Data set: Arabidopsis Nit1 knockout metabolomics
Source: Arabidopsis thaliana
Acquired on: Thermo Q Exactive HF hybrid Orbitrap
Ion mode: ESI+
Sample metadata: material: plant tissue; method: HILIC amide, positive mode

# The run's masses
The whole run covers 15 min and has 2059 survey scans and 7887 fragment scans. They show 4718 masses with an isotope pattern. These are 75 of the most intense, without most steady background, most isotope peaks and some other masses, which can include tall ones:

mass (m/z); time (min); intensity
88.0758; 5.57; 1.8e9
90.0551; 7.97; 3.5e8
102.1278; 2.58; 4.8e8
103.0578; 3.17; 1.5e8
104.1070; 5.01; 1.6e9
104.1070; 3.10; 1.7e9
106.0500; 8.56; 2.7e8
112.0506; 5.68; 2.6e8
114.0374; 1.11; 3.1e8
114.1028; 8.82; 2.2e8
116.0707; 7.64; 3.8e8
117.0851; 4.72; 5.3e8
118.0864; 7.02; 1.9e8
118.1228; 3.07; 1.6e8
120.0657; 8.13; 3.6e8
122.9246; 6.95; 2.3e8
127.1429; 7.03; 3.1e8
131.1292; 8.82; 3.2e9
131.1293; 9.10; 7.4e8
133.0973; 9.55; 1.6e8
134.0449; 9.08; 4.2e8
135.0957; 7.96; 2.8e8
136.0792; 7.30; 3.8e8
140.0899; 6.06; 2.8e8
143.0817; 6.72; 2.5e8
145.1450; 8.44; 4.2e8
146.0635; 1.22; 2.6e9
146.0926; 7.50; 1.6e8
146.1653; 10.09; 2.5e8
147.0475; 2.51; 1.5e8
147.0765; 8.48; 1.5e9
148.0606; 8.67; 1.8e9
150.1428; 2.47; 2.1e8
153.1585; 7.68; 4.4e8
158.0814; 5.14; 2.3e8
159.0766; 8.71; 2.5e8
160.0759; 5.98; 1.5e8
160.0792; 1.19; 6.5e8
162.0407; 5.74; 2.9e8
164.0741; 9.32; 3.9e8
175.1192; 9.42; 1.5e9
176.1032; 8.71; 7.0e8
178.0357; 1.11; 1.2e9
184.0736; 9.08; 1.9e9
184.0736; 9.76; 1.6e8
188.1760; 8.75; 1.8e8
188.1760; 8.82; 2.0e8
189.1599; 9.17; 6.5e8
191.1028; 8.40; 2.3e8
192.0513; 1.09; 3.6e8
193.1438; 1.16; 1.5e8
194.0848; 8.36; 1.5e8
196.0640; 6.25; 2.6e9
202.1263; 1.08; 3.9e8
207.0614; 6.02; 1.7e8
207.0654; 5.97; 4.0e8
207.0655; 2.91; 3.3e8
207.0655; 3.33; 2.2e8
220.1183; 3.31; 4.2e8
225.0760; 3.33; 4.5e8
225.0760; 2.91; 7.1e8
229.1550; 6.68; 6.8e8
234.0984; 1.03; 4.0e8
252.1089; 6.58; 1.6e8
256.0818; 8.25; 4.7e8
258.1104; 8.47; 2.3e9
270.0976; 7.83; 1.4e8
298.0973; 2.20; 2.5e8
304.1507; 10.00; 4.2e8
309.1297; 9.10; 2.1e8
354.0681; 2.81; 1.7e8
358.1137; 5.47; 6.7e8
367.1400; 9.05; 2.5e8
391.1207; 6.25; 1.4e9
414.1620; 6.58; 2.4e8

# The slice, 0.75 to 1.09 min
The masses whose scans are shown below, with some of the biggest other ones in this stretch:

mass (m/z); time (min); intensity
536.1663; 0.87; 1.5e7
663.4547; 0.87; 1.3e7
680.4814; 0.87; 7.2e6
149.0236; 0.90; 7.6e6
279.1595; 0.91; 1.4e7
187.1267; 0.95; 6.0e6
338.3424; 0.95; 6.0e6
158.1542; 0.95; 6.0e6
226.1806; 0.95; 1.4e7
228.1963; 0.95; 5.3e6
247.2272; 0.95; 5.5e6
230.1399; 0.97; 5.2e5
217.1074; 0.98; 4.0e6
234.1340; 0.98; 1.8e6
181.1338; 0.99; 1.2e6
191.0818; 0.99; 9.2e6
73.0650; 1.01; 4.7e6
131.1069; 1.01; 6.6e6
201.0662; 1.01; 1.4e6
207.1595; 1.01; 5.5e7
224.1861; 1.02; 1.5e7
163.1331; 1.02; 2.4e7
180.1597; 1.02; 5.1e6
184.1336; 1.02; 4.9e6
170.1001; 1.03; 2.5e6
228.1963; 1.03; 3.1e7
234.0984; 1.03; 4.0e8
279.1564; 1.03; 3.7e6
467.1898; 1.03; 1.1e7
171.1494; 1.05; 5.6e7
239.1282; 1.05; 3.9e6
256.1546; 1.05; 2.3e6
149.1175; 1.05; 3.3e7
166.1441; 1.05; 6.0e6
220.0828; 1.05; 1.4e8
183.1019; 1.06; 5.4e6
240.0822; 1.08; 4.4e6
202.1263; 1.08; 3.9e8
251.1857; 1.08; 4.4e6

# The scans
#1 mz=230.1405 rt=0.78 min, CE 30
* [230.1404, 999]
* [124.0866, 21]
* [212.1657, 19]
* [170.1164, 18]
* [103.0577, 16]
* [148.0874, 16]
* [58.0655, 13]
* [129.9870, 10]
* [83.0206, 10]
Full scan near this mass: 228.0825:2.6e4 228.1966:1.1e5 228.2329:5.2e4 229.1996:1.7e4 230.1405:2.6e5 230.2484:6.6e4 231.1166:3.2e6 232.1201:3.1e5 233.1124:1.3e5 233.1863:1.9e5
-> The ion is C12H16N5+. A better scan would help confirm this.

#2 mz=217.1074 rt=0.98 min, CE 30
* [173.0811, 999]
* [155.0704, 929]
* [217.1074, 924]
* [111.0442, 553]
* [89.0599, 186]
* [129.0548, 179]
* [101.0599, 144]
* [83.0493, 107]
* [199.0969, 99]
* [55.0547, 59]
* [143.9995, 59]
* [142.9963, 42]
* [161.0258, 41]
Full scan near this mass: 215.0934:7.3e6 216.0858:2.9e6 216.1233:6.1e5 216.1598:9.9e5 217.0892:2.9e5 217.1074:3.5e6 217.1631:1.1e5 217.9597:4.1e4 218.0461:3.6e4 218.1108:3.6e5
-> The ion is C10H17O5+. Confidence 0.99.
Peaks: 55.0547 C4H7+; 83.0493 C5H7O+; 89.0599 C4H9O2+; 101.0599 C5H9O2+; 111.0442 C6H7O2+; 129.0548 C6H9O3+ loss of C4H8O2; 155.0704 C8H11O3+ loss of C2H6O2; 173.0811 C8H13O4+ loss of C2H4O; 199.0969 C10H15O4+ loss of H2O; 217.1074 C10H17O5+ precursor

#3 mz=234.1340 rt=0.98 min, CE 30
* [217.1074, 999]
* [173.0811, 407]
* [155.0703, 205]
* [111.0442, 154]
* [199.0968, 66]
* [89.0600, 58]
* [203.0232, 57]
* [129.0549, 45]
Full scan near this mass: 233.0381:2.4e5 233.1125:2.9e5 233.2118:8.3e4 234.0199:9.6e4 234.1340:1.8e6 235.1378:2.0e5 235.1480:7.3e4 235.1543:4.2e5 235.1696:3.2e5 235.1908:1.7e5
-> The ion is C10H20NO5+. Confidence 1.00.
Peaks: 89.0600 C4H9O2+; 111.0442 C6H7O2+; 129.0549 C6H9O3+; 155.0703 C8H11O3+; 173.0811 C8H13O4+ loss of C2H7NO; 199.0968 C10H15O4+ loss of H2O + NH3; 217.1074 C10H17O5+ loss of NH3

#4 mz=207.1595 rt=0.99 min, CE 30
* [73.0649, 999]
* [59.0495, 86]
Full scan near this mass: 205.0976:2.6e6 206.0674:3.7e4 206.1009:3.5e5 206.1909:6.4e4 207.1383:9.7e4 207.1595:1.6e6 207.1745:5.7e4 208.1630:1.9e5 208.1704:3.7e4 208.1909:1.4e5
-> C10H23O4+; most likely C10H22O4 as [M+H]+. No structure assigned. Confidence 0.99. Class: Organooxygen compounds.
Peaks: 59.0495 C3H7O+; 73.0649 C4H9O+
Candidates for C10H22O4 [M+H]+, with the chance of each: 44% COCC(C)OCC(C)OCC(C)O; 4% 2-[2-(2-methoxypropoxy)propoxy]propan-1-ol, COC(C)COC(C)COC(C)CO; 52% not listed

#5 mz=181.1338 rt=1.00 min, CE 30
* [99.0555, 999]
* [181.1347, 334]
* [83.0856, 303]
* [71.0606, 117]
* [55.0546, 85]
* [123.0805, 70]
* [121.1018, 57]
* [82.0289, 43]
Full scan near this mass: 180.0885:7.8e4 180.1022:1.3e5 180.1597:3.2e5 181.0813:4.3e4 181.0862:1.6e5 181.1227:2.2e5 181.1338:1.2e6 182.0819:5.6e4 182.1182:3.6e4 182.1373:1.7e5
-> The ion is C10H17N2O+. Confidence 0.99.
Peaks: 55.0546 C4H7+; 71.0606 C3H7N2+; 82.0289 C4H4NO+ loss of C6H13N; 83.0856 C6H11+ loss of C4H6N2O; 99.0555 C4H7N2O+ loss of C6H10; 121.1018 C9H13+ loss of CH4N2O; 123.0805 C8H11O+ loss of C2H6N2; 181.1347 C10H17N2O+ precursor

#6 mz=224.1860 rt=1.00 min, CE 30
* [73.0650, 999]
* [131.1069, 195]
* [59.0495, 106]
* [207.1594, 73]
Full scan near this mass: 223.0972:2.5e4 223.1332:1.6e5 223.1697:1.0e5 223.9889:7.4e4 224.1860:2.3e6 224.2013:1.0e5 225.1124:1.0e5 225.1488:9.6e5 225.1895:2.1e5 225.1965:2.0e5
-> Elutes with scan 4, and the two masses fit one molecule, C10H22O4, as [M+H]+ there and [M+NH4]+ here. That would make the ion C10H26NO4+.
Peaks: 59.0495 C3H7O+; 73.0650 C4H9O+; 131.1069 C7H15O2+; 207.1594 C10H23O4+ loss of NH3
Candidates for C10H22O4 [M+NH4]+, with the chance of each: 25% COCC(C)OCC(C)OCC(C)O; 75% not listed

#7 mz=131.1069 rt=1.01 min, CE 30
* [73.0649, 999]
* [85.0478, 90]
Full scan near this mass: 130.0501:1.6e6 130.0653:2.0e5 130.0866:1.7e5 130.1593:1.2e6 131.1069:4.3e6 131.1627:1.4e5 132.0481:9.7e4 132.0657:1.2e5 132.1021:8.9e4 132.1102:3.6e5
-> The ion is C7H15O2+. Confidence 1.00.
Peaks: 73.0649 C4H9O+ loss of C3H6O

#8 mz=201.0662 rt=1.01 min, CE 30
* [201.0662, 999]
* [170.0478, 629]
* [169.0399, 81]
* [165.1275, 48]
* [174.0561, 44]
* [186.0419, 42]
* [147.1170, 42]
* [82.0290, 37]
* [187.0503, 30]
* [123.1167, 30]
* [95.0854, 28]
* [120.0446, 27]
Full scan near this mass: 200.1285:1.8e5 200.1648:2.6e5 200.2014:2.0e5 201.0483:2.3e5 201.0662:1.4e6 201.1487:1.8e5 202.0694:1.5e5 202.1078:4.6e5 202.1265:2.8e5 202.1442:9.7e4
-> The ion is C11H9N2O2+. Confidence 0.98.
Peaks: 82.0290 C4H4NO+; 120.0446 C7H6NO+ loss of C4H3NO; 170.0478 C10H6N2O+•; 174.0561 C10H8NO2+ loss of HCN; 187.0503 C10H7N2O2+ loss of CH2; 201.0662 C11H9N2O2+ precursor
Candidates for C11H8N2O2 [M+H]+, with the chance of each: 15% COn1cc(C#N)c(=O)c2ccccc21 (in silico); 7% 2-methoxy-1-oxoisoquinoline-3-carbonitrile, COn1c(C#N)cc2ccccc2c1=O; 3% 2-(2-methoxy-3-oxoisoindol-1-ylidene)acetonitrile, CON1C(=O)c2ccccc2C1=CC#N; 75% not listed

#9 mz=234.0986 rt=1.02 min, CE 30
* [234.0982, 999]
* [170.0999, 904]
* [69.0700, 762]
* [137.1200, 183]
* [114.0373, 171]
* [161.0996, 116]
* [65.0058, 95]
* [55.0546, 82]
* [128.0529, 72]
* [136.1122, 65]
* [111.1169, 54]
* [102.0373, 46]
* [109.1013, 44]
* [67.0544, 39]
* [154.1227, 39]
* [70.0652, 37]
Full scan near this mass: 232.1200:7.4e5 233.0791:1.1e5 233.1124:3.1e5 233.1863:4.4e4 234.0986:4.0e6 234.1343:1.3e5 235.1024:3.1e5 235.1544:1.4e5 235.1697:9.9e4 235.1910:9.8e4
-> The ion is C10H20NOS2+. Confidence 1.00.
Peaks: 55.0546 C4H7+; 65.0058 CH5OS+; 67.0544 C5H7+; 69.0700 C5H9+; 70.0652 C4H8N+; 102.0373 C4H8NS+; 109.1013 C8H13+; 111.1169 C8H15+; 114.0373 C5H8NS+; 128.0529 C6H10NS+; 136.1122 C9H14N+; 154.1227 C9H16NO+ loss of CH4S2; 161.0996 C8H17OS+ loss of C2H3NS; 170.0999 C9H16NS+ loss of CH4OS; 234.0982 C10H20NOS2+ precursor

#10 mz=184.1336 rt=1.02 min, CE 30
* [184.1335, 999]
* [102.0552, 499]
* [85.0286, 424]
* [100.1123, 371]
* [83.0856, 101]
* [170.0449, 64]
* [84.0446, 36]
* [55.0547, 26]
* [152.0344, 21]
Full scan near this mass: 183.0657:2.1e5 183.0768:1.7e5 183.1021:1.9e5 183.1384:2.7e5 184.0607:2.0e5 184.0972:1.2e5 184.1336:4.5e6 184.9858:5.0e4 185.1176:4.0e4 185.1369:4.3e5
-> C10H18NO2+; most likely C10H17NO2 as [M+H]+. No structure assigned. Confidence 0.96.
Peaks: 55.0547 C4H7+; 83.0856 C6H11+; 84.0446 C4H6NO+; 85.0286 C4H5O2+ loss of C6H13N; 100.1123 C6H14N+ loss of C4H4O2; 102.0552 C4H8NO2+ loss of C6H10; 184.1335 C10H18NO2+ precursor
Candidates for C10H17NO2 [M+H]+, with the chance of each: 8% N-cyclohexyl-3-oxobutanamide, CC(=O)CC(=O)NC1CCCCC1; 6% 4-(cyclohexylamino)but-2-enoic acid, O=C(O)C=CCNC1CCCCC1; 86% not listed

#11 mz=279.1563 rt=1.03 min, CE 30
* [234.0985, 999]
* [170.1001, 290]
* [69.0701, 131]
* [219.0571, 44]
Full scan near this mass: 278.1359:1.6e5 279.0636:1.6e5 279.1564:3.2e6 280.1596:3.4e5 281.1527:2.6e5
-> Ion C12H27N2OS2+; neutral C12H26N2OS2, RDBE 1; structure open.
Peaks: 69.0701 C5H9+; 170.1001 C9H16NS+; 234.0985 C10H20NOS2+ loss of C2H7N

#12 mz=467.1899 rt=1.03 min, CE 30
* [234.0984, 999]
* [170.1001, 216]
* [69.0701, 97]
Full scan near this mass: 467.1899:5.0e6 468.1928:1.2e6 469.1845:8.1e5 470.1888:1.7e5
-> The ion at 234.0984 would be the monomer if this is a proton-bound dimer. Low-mass fragments fit 69.0701 C5H9+. No confident formula. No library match.

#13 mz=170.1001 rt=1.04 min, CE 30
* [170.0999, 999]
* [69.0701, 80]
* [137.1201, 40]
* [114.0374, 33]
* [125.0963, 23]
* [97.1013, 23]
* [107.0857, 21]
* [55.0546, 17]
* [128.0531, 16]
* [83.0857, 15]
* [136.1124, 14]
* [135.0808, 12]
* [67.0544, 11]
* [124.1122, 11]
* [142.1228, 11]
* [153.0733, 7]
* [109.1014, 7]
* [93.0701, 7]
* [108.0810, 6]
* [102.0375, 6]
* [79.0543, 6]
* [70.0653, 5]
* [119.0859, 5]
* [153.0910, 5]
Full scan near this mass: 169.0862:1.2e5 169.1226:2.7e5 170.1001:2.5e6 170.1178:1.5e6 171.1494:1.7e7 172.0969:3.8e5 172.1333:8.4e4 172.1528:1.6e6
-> Elutes with scan 9, whose fragments include this mass, so it may be a piece broken off in the ion source. From this scan alone: The ion is C9H16NS+. Possibly formed in the source. Confidence 0.96.
Peaks: 55.0546 C4H7+; 67.0544 C5H7+; 69.0701 C5H9+; 70.0653 C4H8N+; 79.0543 C6H7+ loss of C3H9NS; 83.0857 C6H11+ loss of C3H5NS; 93.0701 C7H9+ loss of C2H7NS; 97.1013 C7H13+ loss of C2H3NS; 102.0375 C4H8NS+ loss of C5H8; 107.0857 C8H11+ loss of CH5NS; 108.0810 C7H10N+ loss of C2H6S; 109.1014 C8H13+ loss of CH3NS; 114.0374 C5H8NS+ loss of C4H8; 119.0859 C9H11+; 124.1122 C8H14N+ loss of CH2S; 128.0531 C6H10NS+ loss of C3H6; 136.1124 C9H14N+ loss of H2S; 153.0733 C9H13S+ loss of NH3; 170.0999 C9H16NS+ precursor

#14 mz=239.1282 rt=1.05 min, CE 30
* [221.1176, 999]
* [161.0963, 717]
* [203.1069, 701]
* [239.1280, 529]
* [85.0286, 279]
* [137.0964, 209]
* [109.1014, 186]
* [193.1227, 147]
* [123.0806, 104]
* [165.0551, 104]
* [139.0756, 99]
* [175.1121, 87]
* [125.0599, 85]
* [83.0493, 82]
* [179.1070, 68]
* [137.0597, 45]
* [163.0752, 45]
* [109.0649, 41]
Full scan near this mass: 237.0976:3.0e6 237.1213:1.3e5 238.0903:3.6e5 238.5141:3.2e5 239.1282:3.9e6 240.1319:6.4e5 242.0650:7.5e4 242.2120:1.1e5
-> The ion is C13H19O4+. Confidence 1.00.
Peaks: 83.0493 C5H7O+; 85.0286 C4H5O2+; 109.0649 C7H9O+; 109.1014 C8H13+; 123.0806 C8H11O+; 125.0599 C7H9O2+; 137.0597 C8H9O2+; 137.0964 C9H13O+; 139.0756 C8H11O2+; 161.0963 C11H13O+ loss of C2H6O3; 163.0752 C10H11O2+ loss of C3H8O2; 165.0551 C9H9O3+ loss of C4H10O; 175.1121 C12H15O+ loss of CH2O2 + H2O; 179.1070 C11H15O2+ loss of C2H4O2; 193.1227 C12H17O2+ loss of CH2O2; 203.1069 C13H15O2+ loss of 2 H2O; 221.1176 C13H17O3+ loss of H2O; 239.1280 C13H19O4+ precursor

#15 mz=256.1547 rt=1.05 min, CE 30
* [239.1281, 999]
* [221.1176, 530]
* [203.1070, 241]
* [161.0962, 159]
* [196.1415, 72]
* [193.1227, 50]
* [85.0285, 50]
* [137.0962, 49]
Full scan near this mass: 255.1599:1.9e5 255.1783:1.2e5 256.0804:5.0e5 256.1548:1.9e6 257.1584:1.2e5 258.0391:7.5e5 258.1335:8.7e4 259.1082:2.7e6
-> The ion is C13H22NO4+. Confidence 1.00.
Peaks: 85.0285 C4H5O2+; 137.0962 C9H13O+; 161.0962 C11H13O+; 193.1227 C12H17O2+ loss of CH5NO2; 203.1070 C13H15O2+ loss of 2 H2O + NH3; 221.1176 C13H17O3+ loss of H2O + NH3; 239.1281 C13H19O4+ loss of NH3

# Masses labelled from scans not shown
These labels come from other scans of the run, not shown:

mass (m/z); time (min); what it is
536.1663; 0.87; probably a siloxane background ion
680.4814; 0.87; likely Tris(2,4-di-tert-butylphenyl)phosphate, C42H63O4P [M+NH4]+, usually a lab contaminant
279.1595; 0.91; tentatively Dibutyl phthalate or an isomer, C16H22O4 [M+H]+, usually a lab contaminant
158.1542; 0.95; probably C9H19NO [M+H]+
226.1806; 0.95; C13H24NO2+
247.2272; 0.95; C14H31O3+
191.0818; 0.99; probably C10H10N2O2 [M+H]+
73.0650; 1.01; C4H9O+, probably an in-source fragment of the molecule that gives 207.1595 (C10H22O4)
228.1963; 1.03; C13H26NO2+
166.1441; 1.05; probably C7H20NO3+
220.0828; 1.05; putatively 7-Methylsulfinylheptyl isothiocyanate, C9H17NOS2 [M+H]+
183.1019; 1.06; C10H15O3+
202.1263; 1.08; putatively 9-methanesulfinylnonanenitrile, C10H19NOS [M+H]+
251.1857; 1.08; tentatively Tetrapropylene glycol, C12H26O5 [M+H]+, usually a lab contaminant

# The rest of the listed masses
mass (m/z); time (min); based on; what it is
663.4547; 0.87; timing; probably [M+H]+ of the molecule that gives 680.4814 (likely Tris(2,4-di-tert-butylphenyl)phosphate), usually a lab contaminant
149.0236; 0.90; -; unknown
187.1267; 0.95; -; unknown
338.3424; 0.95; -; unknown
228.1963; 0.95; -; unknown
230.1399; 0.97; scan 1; probably C12H16N5+
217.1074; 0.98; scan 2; C10H17O5+
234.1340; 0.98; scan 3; C10H20NO5+
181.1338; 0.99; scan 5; C10H17N2O+
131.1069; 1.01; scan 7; C7H15O2+
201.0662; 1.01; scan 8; C11H9N2O2+
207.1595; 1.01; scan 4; probably C10H22O4 [M+H]+
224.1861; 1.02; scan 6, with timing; probably [M+NH4]+ of the molecule that gives 207.1595 (C10H22O4)
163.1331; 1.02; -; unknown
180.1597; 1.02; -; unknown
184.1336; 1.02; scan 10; probably C10H17NO2 [M+H]+
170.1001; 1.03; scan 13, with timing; C9H16NS+, probably an in-source fragment of the molecule that gives 234.0984 (C10H20NOS2+)
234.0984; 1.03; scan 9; C10H20NOS2+
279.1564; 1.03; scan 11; C12H27N2OS2+
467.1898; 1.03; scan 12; unknown
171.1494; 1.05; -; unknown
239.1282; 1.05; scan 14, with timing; C13H19O4+, probably an in-source fragment of the molecule that gives 256.1546 (C13H22NO4+)
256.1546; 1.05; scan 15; C13H22NO4+
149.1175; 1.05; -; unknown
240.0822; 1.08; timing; probably [M+K]+ of the molecule that gives 202.1263 (putatively 9-methanesulfinylnonanenitrile)

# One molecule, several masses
- At 0.87 min, 2 masses probably come from one molecule, likely Tris(2,4-di-tert-butylphenyl)phosphate (C42H63O4P), usually a lab contaminant: 680.4814 [M+NH4]+ and 663.4547 [M+H]+.
- At 1.01 min, 3 masses probably come from one molecule, C10H22O4: 207.1595 [M+H]+, 224.1861 [M+NH4]+ and 73.0650 fragment.
- At 1.08 min, 2 masses probably come from one molecule, putatively 9-methanesulfinylnonanenitrile (C10H19NOS): 202.1263 [M+H]+ and 240.0822 [M+K]+.